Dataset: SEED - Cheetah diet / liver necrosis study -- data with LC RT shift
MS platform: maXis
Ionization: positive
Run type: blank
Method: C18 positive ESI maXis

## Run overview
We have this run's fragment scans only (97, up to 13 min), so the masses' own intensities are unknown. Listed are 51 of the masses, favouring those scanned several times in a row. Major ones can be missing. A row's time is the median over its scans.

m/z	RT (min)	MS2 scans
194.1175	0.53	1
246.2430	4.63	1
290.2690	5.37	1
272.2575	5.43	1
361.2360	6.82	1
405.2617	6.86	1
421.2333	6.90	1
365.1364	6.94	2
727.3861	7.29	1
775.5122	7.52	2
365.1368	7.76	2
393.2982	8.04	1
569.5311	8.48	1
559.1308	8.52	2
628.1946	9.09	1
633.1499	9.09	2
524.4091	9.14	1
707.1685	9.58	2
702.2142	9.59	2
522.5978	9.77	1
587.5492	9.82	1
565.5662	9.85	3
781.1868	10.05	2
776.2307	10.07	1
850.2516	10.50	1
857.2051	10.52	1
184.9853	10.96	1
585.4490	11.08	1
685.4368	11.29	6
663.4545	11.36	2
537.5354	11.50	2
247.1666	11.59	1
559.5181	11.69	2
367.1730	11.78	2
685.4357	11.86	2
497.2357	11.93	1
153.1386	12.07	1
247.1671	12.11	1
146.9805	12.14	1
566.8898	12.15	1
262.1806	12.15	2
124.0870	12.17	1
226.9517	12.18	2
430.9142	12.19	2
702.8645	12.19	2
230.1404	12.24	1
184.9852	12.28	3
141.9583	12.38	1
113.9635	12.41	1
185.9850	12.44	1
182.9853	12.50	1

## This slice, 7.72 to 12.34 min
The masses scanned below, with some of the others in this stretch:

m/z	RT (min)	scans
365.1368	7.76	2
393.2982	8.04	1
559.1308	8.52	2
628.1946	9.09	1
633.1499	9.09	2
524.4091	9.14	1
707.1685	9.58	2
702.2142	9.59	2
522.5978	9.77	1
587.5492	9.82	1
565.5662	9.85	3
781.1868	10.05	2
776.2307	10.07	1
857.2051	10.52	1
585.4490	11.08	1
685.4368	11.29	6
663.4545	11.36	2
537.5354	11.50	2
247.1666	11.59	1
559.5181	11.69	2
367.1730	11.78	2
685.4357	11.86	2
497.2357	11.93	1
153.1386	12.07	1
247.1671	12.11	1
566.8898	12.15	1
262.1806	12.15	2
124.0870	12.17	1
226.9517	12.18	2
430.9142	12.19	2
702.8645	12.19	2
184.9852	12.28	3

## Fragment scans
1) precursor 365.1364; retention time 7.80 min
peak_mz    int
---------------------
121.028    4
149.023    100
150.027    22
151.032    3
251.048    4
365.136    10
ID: Ranked ion formulas (unconfirmed): C14H25N2O7S+ 0.10.

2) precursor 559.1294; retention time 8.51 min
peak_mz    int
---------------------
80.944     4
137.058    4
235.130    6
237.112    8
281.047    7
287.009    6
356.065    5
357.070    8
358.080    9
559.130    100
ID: Ion formula probably C25H27N4O7S2+. This scan alone may not settle the call. (p = 0.73).
Chance of each structure for C25H26N4O7S2 [M+H]+: COc1cccc(C=NNC(=O)C2CN(S(=O)(=O)c3ccccc3)CCN2S(=O)(=O)c2ccccc2)c1O: 0.22; COc1cc(C=NNC(=O)C2CN(S(=O)(=O)c3ccccc3)CCN2S(=O)(=O)c2ccccc2)ccc1O: 0.06; none of these: 0.72

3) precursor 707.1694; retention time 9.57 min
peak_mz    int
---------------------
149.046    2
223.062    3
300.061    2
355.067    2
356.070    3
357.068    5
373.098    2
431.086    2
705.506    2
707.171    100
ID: Likely siloxane background ion. This scan alone may not settle the call. (p = 0.93)

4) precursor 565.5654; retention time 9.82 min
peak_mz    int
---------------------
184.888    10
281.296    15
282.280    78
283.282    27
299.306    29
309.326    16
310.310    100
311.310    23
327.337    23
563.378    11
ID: Fragments: 310.310 C20H40NO+, 299.306 C18H39N2O+, 282.280 C18H36NO+. Likely N-[2-(hexadecanoylamino)ethyl]octadecanamide, CCCCCCCCCCCCCCCCCC(=O)NCCNC(=O)CCCCCCCCCCCCCCC or a close isomer (C36H72N2O2, [M+H]+). (p = 0.72)

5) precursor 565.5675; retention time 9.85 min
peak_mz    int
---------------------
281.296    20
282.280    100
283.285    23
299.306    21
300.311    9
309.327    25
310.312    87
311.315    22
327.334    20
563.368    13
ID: Ion formula probably C36H73N2O2+. The call may need more than this one scan. (p = 0.83).
Chance of each structure for C36H72N2O2 [M+H]+: N-[2-(hexadecanoylamino)ethyl]octadecanamide, CCCCCCCCCCCCCCCCCC(=O)NCCNC(=O)CCCCCCCCCCCCCCC: 0.11; CCCCCCCCCCCCCCCC(=O)NCCN(CC)C(=O)CCCCCCCCCCCCCCC (in silico): 0.05; none of these: 0.84

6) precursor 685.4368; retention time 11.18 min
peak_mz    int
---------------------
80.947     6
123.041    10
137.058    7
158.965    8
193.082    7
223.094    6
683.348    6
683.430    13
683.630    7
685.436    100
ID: Ion formula C42H63NaO4P+; adduct and structure open. Another ion of the same compound would help confirm this.

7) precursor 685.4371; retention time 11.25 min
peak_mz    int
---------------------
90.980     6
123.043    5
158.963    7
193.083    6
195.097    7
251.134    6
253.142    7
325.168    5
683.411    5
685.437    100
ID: Ion formula probably C42H63NaO4P+. This scan alone may not settle the call.

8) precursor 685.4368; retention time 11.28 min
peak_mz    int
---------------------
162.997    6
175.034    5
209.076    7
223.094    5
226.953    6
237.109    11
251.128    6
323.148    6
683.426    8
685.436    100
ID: Ion formula probably C42H63NaO4P+. This scan alone may not settle the call.

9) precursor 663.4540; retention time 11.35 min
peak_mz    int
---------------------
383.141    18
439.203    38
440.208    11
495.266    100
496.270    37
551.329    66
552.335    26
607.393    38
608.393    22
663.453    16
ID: Assigned product ions: 607.393 C38H56O4P+, 551.329 C34H48O4P+, 495.266 C30H40O4P+, 439.203 C26H32O4P+. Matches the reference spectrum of Tris(2,4-di-tert-butylphenyl)phosphate. Formula C42H63O4P, ion [M+H]+, structure CC(C)(C)c1ccc(OP(=O)(Oc2ccc(C(C)(C)C)cc2C(C)(C)C)Oc2ccc(C(C)(C)C)cc2C(C)(C)C)c(C(C)(C)C)c1.

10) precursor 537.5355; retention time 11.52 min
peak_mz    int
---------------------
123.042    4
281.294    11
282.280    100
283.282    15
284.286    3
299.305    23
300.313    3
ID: Ion C34H69N2O2+, likely [M+H]+ of C34H68N2O2; structure open. This scan alone may not settle the call. (p = 0.73).
Chance of each structure for C34H68N2O2 [M+H]+: N-[2-(hexadecanoylamino)ethyl]hexadecanamide, CCCCCCCCCCCCCCCC(=O)NCCNC(=O)CCCCCCCCCCCCCCC: 0.32; 2-hexyl-N-[2-(2-hexyldecanoylamino)ethyl]decanamide, CCCCCCCCC(CCCCCC)C(=O)NCCNC(=O)C(CCCCCC)CCCCCCCC: 0.05; none of these: 0.63

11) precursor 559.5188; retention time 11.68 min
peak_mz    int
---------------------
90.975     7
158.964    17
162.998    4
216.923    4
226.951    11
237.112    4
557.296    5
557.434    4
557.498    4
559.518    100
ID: Likely inorganic or metal-containing ion. (p = 0.80)

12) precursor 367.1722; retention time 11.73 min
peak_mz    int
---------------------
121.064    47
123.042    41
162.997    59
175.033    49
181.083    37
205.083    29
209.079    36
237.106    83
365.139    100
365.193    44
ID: Ion formula probably C17H28NaO7+. This scan alone may not settle the call.

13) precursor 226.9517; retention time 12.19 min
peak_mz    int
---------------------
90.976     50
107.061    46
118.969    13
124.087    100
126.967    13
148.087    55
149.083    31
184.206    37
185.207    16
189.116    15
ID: Likely salt cluster ion. This scan alone may not settle the call. (p = 0.78)

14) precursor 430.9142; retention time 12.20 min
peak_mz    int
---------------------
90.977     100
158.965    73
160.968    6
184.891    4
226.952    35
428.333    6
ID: Likely salt cluster ion. (p = 0.84)

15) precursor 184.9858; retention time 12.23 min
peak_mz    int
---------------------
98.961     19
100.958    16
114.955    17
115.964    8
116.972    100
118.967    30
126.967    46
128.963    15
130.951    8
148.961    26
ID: Likely inorganic or metal-containing ion. (p = 0.80)

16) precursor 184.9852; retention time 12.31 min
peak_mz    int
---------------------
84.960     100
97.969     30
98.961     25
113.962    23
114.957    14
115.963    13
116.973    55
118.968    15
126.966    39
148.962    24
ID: Likely inorganic or metal-containing ion. (p = 0.80)

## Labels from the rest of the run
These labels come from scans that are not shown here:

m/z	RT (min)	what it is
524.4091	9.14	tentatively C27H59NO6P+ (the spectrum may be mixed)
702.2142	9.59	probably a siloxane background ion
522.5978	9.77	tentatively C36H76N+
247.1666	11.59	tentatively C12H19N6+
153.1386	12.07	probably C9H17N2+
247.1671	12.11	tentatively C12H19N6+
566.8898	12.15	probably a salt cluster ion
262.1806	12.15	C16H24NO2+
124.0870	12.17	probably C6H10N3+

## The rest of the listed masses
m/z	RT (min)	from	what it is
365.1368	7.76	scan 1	not assigned
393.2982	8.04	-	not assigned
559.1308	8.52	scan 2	tentatively C25H27N4O7S2+
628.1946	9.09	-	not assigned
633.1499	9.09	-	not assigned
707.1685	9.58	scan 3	probably a siloxane background ion
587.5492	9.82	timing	probably [M+Na]+ of the molecule that gives 565.5662 (likely N-[2-(hexadecanoylamino)ethyl]octadecanamide or an isomer), usually a lab contaminant
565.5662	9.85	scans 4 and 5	likely N-[2-(hexadecanoylamino)ethyl]octadecanamide or an isomer, C36H72N2O2 [M+H]+, usually a lab contaminant
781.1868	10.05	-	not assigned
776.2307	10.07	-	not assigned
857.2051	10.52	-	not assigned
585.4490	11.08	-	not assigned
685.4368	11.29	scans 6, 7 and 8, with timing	probably [M+Na]+ of the molecule that gives 663.4545 (putatively Tris(2,4-di-tert-butylphenyl)phosphate), usually a lab contaminant
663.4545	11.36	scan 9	putatively Tris(2,4-di-tert-butylphenyl)phosphate, C42H63O4P [M+H]+, usually a lab contaminant
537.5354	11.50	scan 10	probably C34H68N2O2 [M+H]+
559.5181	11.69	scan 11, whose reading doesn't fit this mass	not assigned
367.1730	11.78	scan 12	tentatively C17H28NaO7+
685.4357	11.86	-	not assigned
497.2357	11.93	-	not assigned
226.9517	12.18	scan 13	probably a salt cluster ion
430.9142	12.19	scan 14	probably a salt cluster ion
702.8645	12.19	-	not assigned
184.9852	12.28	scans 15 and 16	probably an inorganic or metal-containing ion

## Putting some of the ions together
- At 9.85 min, 2 masses probably come from one molecule, likely N-[2-(hexadecanoylamino)ethyl]octadecanamide or an isomer (C36H72N2O2), usually a lab contaminant: 565.5662 [M+H]+ and 587.5492 [M+Na]+.
- At 11.36 min, 2 masses probably come from one molecule, putatively Tris(2,4-di-tert-butylphenyl)phosphate (C42H63O4P), usually a lab contaminant: 663.4545 [M+H]+ and 685.4368 [M+Na]+.